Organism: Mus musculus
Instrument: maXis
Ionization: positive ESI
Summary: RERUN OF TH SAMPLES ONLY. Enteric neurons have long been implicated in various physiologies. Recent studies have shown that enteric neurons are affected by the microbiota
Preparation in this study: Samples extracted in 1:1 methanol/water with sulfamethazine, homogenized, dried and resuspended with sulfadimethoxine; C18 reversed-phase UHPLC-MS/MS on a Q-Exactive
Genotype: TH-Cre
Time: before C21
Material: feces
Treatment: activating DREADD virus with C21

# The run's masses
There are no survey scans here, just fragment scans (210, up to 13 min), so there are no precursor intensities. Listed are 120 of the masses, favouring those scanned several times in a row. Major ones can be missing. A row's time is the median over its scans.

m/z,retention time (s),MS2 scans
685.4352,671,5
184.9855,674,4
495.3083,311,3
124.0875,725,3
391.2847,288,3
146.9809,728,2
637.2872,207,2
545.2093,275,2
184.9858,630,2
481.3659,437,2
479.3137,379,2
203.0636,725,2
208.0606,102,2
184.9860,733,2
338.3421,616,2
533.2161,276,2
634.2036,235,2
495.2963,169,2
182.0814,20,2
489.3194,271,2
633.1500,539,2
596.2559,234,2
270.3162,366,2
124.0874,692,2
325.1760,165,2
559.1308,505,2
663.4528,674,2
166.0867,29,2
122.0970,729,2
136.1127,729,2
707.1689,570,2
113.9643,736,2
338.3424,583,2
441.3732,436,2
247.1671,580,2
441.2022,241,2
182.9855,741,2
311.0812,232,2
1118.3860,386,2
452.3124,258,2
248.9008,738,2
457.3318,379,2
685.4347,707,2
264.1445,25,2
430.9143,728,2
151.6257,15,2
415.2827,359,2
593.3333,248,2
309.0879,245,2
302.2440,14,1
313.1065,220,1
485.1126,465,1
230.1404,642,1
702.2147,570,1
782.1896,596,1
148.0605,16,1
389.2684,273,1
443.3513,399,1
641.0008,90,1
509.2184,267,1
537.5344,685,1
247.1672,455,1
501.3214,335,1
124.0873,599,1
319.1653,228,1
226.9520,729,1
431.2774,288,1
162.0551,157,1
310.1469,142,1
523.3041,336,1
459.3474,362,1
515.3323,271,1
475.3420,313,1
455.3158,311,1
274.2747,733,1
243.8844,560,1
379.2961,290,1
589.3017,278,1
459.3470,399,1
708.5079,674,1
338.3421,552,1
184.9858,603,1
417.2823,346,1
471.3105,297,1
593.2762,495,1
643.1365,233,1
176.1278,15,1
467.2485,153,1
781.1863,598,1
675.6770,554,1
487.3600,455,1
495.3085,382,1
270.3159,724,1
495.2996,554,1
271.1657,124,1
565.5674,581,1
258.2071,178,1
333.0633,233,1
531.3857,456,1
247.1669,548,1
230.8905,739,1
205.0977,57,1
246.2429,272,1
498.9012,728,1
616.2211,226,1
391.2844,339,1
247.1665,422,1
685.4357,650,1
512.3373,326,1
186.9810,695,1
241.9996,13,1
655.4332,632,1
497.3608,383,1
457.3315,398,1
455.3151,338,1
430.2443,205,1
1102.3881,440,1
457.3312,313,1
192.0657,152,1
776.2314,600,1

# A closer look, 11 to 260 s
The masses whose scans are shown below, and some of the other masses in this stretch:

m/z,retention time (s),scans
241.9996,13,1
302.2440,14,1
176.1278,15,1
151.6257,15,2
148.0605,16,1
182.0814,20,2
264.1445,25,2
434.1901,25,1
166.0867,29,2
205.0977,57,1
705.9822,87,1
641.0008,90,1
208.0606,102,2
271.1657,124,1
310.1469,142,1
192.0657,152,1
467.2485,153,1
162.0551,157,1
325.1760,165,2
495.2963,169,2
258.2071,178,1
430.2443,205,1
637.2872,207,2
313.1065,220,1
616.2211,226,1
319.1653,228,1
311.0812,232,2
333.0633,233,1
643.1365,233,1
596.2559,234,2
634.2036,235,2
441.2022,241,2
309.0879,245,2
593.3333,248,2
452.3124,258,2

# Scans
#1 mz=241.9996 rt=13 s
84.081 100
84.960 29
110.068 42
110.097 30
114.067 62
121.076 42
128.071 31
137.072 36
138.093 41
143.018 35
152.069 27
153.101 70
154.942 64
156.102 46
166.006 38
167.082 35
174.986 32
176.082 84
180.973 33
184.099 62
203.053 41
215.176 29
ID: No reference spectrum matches. No formula scored well.

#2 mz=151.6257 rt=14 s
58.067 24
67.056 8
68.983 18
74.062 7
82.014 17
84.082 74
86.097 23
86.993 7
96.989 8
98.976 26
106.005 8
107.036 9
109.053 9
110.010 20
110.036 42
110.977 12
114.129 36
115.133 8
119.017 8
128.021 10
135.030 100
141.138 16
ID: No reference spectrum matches. No formula scored well.

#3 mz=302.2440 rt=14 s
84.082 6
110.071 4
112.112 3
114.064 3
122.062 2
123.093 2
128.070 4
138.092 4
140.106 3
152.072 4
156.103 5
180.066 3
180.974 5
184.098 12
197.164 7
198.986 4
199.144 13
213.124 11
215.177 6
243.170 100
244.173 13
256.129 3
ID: Tentative composition C15H32N3O3+. This scan alone may not settle the call. Estimated probability 0.87.
Annotated peaks:
  110.071: C5H8N3+
  138.092: C8H12NO+
  152.072: C8H10NO2+
  156.103: C8H14NO2+ (loss of C7H18N2O)
  199.144: C10H19N2O2+ (loss of C5H13NO)
  215.177: C11H23N2O2+ (loss of C4H9NO)
  243.170: C12H23N2O3+ (loss of C3H9N)

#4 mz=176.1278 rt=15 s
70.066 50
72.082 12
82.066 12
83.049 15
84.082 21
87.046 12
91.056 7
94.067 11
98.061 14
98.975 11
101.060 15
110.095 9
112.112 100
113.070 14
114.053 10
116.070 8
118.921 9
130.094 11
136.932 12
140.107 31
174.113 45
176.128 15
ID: Tentative composition C8H18NO3+. Estimated probability 0.80.
Annotated peaks:
  70.066: C4H8N+ (loss of C4H10O3)
  82.066: C5H8N+
  83.049: C5H7O+
  84.082: C5H10N+ (loss of C3H8O3)
  98.061: C5H8NO+
  101.060: C5H9O2+ (loss of C3H9NO)
  112.112: C7H14N+ (loss of CH2O2 + H2O)
  140.107: C8H14NO+ (loss of 2 H2O)
  176.128: C8H18NO3+ precursor

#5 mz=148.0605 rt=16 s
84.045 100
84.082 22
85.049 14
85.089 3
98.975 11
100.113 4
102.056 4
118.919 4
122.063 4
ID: Tentative composition C5H10NO4+. The call may need more than this one scan. Estimated probability 0.55.
Annotated peaks:
  84.045: C4H6NO+ (loss of CH2O2 + H2O)
Possible structures for C5H9NO4 [M+H]+ (probability):
  glutamic acid, NC(CCC(=O)O)C(=O)O 0.52
  none of these 0.48

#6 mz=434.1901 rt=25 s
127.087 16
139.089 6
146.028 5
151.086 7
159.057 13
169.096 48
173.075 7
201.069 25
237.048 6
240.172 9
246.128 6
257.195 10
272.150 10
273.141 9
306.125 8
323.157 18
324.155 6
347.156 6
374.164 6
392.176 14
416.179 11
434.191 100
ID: Ion C17H32N5O4S2+, likely [M+H]+ of C17H31N5O4S2; structure open. This scan alone may not settle the call. Estimated probability 0.81.
Annotated peaks:
  127.087: C6H11N2O+
  146.028: C5H8NO2S+
  151.086: C8H11N2O+
  169.096: C6H11N5O+•
  173.075: C7H13N2OS+
  201.069: C6H11N5OS+•
  240.172: C12H22N3O2+ (loss of C5H10N2O2S2)
  246.128: C10H20N3O2S+ (loss of C7H12N2O2S)
  272.150: C14H26NS2+ (loss of C3H6N4O4)
  306.125: C10H20N5O4S+ (loss of C7H12S)
  416.179: C17H30N5O3S2+ (loss of H2O)
  434.191: C17H32N5O4S2+ precursor

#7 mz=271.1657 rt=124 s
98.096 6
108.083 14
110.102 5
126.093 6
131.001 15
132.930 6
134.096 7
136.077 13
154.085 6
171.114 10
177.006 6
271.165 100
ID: Tentative composition C13H23N2O4+. This scan alone may not settle the call.

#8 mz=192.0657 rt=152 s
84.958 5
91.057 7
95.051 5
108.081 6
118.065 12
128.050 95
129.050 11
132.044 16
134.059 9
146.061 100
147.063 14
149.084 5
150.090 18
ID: [M+H]+ of C10H9NO3, probably (2-oxo-2,3-dihydro-1H-indol-3-yl)acetic acid, O=C(O)CC1C(O)=Nc2ccccc21. Estimated probability 0.87. Likely class: Indoles and derivatives.
Annotated peaks:
  108.081: C7H10N+ (loss of C3O3)
  118.065: C8H8N+ (loss of C2H2O3)
  128.050: C9H6N+ (loss of CH2O2 + H2O)
  132.044: C8H6NO+ (loss of C2H4O2)
  134.059: C8H8NO+ (loss of C2H2O2)
  146.061: C9H8NO+ (loss of CH2O2)
Possible structures for C10H9NO3 [M+H]+ (probability):
  (2-oxo-2,3-dihydro-1H-indol-3-yl)acetic acid, O=C(O)CC1C(O)=Nc2ccccc21 0.87
  none of these 0.13

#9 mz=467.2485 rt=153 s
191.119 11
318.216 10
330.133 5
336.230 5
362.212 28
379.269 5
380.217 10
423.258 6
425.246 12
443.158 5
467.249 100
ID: Tentative composition C22H35N4O7+. This scan alone may not settle the call.

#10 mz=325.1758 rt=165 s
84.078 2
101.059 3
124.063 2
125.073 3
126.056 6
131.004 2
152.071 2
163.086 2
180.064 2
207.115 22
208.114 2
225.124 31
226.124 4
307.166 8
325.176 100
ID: Tentative composition C16H25N2O5+. The call may need more than this one scan. Estimated probability 0.68.
Annotated peaks:
  101.059: C5H9O2+
  126.056: C6H8NO2+ (loss of C10H17NO3)
  152.071: C8H10NO2+ (loss of C8H15NO3)
  163.086: C9H11N2O+ (loss of C7H14O4)
  225.124: C11H17N2O3+ (loss of C5H8O2)
  226.124: C15H16NO+
  307.166: C16H23N2O4+ (loss of H2O)
  325.176: C16H25N2O5+ precursor

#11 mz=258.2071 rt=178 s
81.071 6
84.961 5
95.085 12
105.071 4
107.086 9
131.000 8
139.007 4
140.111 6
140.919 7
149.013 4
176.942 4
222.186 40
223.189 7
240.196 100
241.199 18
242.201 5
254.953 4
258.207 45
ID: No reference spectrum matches. Candidate ion formulas, none certain: C14H28NO3+, score 0.90. If right, neutral C14H27NO3, [M+H]+. If C14H28NO3+: fragments: 240.196 C14H26NO2+, 222.186 C14H24NO+, 107.086 C8H11+, 95.085 C7H11+, 81.071 C6H9+. Precursor loses H2O to 240.196, 2 H2O to 222.186.

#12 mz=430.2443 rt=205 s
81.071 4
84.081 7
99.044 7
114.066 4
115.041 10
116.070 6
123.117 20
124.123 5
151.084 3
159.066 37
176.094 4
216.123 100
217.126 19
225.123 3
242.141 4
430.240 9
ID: [M+H]+ of C21H35NO8, probably COC(=O)CCC(=O)OCCN1C(C)(C)CC(OC(=O)CCC(=O)OC)CC1(C)C. Estimated probability 0.78. Likely class: Carboxylic acids and derivatives.
Annotated peaks:
  84.081: C5H10N+ tetrahydropyridinium (piperidine type)
  99.044: C5H7O2+
  116.070: C5H10NO2+
  123.117: C9H15+
  159.066: C7H11O4+
  216.123: C10H18NO4+
  430.240: C21H36NO8+ precursor
Possible structures for C21H35NO8 [M+H]+ (probability):
  COC(=O)CCC(=O)OCCN1C(C)(C)CC(OC(=O)CCC(=O)OC)CC1(C)C 0.78
  none of these 0.22

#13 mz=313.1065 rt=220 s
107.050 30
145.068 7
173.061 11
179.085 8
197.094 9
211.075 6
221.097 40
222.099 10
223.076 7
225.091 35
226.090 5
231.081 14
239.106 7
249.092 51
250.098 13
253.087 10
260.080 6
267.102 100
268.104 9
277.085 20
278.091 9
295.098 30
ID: Ion C18H17O5+, likely [M+H]+ of C18H16O5; structure open. Estimated probability 0.89.
Annotated peaks:
  107.050: C7H7O+
  173.061: C11H9O2+ (loss of C7H8O3)
  179.085: C14H11+ (loss of C4H6O5)
  211.075: C14H11O2+ (loss of C4H6O3)
  221.097: C16H13O+ (loss of C2H4O4)
  223.076: C15H11O2+ (loss of C3H6O3)
  225.091: C15H13O2+ (loss of C3H4O3)
  231.081: C17H11O+
  249.092: C17H13O2+ (loss of CH2O2 + H2O)
  253.087: C16H13O3+ (loss of C2H4O2)
  267.102: C17H15O3+ (loss of CH2O2)
  295.098: C18H15O4+ (loss of H2O)

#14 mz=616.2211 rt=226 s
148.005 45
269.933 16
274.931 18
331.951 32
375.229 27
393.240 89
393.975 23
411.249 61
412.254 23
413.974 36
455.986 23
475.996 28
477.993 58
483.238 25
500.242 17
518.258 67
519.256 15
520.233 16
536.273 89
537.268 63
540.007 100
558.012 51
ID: Ion C26H43NNaO10S2+, likely [M+Na]+ of C26H43NO10S2; structure open.

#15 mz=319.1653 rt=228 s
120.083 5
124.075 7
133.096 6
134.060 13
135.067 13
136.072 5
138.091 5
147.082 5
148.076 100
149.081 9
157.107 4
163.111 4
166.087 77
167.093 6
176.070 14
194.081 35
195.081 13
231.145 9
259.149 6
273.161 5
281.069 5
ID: Ion C17H23N2O4+, likely [M+H]+ of C17H22N2O4; structure open. Estimated probability 0.87.
Annotated peaks:
  124.075: C7H10NO+ (loss of C10H13NO3)
  134.060: C8H8NO+ (loss of C9H15NO3)
  135.067: C8H9NO+•
  138.091: C8H12NO+ (loss of C9H11NO3)
  148.076: C9H10NO+ (loss of C8H13NO3)
  163.111: C11H15O+ (loss of C6H8N2O3)
  166.087: C9H12NO2+ (loss of C8H11NO2)
  194.081: C10H12NO3+ (loss of C7H11NO)
  273.161: C16H21N2O2+ (loss of CH2O2)

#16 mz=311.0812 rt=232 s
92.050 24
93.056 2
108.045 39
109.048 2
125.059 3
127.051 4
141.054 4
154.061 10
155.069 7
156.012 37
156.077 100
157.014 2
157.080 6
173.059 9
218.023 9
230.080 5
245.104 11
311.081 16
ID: [M+H]+ of C12H14N4O4S, probably Sulfadimethoxine, COc1cc(NS(=O)(=O)c2ccc(N)cc2)nc(OC)n1. Estimated probability 0.79. Likely class: Benzene and substituted derivatives.
Annotated peaks:
  92.050: C6H6N+
  108.045: C6H6NO+
  154.061: C6H8N3O2+ (loss of C6H7NO2S)
  156.012: C6H6NO2S+ (loss of C6H9N3O2)
  156.077: C6H10N3O2+ (loss of C6H5NO2S)
  218.023: C6H8N3O4S+ (loss of C6H7N)
  245.104: C12H13N4O2+ (loss of H2O2S)
  311.081: C12H15N4O4S+ precursor
Possible structures for C12H14N4O4S [M+H]+ (probability):
  Sulfadimethoxine, COc1cc(NS(=O)(=O)c2ccc(N)cc2)nc(OC)n1 0.79
  sulphamoprine, COc1cc(OC)nc(NS(=O)(=O)c2ccc(N)cc2)n1 0.09
  Sulfadoxine, COc1ncnc(NS(=O)(=O)c2ccc(N)cc2)c1OC 0.05
  none of these 0.07

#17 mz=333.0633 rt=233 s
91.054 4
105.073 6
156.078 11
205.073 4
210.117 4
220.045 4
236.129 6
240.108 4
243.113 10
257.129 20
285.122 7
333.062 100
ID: Comes out with scan 16, and together they fit one molecule, C12H14N4O4S, as [M+H]+ there and [M+Na]+ here. That would make the ion C12H14N4NaO4S+.

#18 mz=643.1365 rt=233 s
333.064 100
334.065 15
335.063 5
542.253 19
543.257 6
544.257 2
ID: Comes out with scan 16, and together they fit one molecule, C12H14N4O4S, as [M+H]+ there and [2M+Na]+ here. That would make the ion C24H28N8NaO8S2+.

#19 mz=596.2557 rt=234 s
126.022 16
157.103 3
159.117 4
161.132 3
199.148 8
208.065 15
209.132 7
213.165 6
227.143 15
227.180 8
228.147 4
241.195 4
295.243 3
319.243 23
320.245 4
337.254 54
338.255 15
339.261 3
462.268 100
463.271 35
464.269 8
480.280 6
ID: The ion is C26H46NO10S2+.

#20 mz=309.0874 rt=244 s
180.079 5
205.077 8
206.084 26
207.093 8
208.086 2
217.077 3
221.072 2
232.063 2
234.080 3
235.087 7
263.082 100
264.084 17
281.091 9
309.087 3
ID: [M+H]+ of C17H12N2O4, probably Flazin, O=C(O)c1cc2c([nH]c3ccccc32)c(-c2ccc(CO)o2)n1. Estimated probability 0.81. Likely class: Harmala alkaloids.
Annotated peaks:
  205.077: C14H9N2+ (loss of C3H4O4)
  206.084: C14H10N2+•
  207.093: C14H11N2+ (loss of C3H2O4)
  235.087: C15H11N2O+ (loss of C2H2O3)
  263.082: C16H11N2O2+ (loss of CH2O2)
  309.087: C17H13N2O4+ precursor
Possible structures for C17H12N2O4 [M+H]+ (probability):
  Flazin, O=C(O)c1cc2c([nH]c3ccccc32)c(-c2ccc(CO)o2)n1 0.81
  none of these 0.19

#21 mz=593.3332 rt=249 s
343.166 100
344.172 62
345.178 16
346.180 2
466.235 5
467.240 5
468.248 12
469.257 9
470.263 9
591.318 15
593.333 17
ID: Ion C33H45N4O6+, likely [M+H]+ of C33H44N4O6; structure open.

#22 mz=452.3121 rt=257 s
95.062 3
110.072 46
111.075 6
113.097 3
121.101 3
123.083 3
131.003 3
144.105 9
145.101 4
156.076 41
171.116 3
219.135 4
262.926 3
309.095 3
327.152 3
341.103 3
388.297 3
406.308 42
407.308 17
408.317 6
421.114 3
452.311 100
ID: Tentative composition C24H42N3O5+. This scan alone may not settle the call. Estimated probability 0.73.
Annotated peaks:
  110.072: C5H8N3+
  113.097: C7H13O+
  121.101: C9H13+
  145.101: C11H13+
  156.076: C6H10N3O2+
  219.135: C9H19N2O4+
  388.297: C23H38N3O2+ (loss of CH2O2 + H2O)
  406.308: C23H40N3O3+ (loss of CH2O2)
  452.311: C24H42N3O5+ precursor
Possible structures for C24H41N3O5 [M+H]+ (probability):
  O=C(O)CCCCCCCCCCCCCCCCC(=O)NC(Cc1cnc[nH]1)C(=O)O (in silico) 0.14
  none of these 0.86

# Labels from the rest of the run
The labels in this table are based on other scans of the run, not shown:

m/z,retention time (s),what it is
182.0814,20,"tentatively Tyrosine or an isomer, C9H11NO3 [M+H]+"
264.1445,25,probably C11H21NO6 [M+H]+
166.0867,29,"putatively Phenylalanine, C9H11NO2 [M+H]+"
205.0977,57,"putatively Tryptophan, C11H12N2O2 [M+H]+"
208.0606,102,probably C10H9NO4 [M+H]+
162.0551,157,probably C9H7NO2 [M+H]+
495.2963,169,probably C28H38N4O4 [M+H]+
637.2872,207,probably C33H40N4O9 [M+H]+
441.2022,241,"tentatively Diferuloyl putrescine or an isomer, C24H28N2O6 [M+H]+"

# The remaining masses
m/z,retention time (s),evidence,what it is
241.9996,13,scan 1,no label
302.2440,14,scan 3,tentatively C15H32N3O3+
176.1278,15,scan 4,tentatively C8H18NO3+
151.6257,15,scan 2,no label
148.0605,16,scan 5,tentatively C5H10NO4+
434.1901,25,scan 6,probably C17H31N5O4S2 [M+H]+
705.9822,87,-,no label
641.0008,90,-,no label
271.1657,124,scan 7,tentatively C13H23N2O4+
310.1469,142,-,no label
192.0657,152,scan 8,"likely (2-oxo-2,3-dihydro-1H-indol-3-yl)acetic acid, C10H9NO3 [M+H]+"
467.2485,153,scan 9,tentatively C22H35N4O7+
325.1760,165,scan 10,tentatively C16H25N2O5+
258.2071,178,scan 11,no label
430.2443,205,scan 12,"likely COC(=O)CCC(=O)OCCN1C(C)(C)CC(OC(=O)CCC(=O)OC)CC1(C)C, C21H35NO8 [M+H]+, usually a lab contaminant"
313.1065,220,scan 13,probably C18H16O5 [M+H]+
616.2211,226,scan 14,probably C26H43NO10S2 [M+Na]+
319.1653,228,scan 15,probably C17H22N2O4 [M+H]+
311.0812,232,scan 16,"likely Sulfadimethoxine, C12H14N4O4S [M+H]+, often an added standard"
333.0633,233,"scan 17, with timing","probably [M+Na]+ of the molecule that gives 311.0812 (likely Sulfadimethoxine), often an added standard"
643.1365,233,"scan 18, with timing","probably [2M+Na]+ of the molecule that gives 311.0812 (likely Sulfadimethoxine), often an added standard"
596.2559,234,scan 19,probably C26H46NO10S2+
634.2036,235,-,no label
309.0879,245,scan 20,"likely Flazin, C17H12N2O4 [M+H]+"
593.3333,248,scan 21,probably C33H44N4O6 [M+H]+
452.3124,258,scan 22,tentatively C24H42N3O5+

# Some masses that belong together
- At 232 s, 3 masses probably come from one molecule, likely Sulfadimethoxine (C12H14N4O4S), often an added standard: 311.0812 [M+H]+, 333.0633 [M+Na]+ and 643.1365 [2M+Na]+.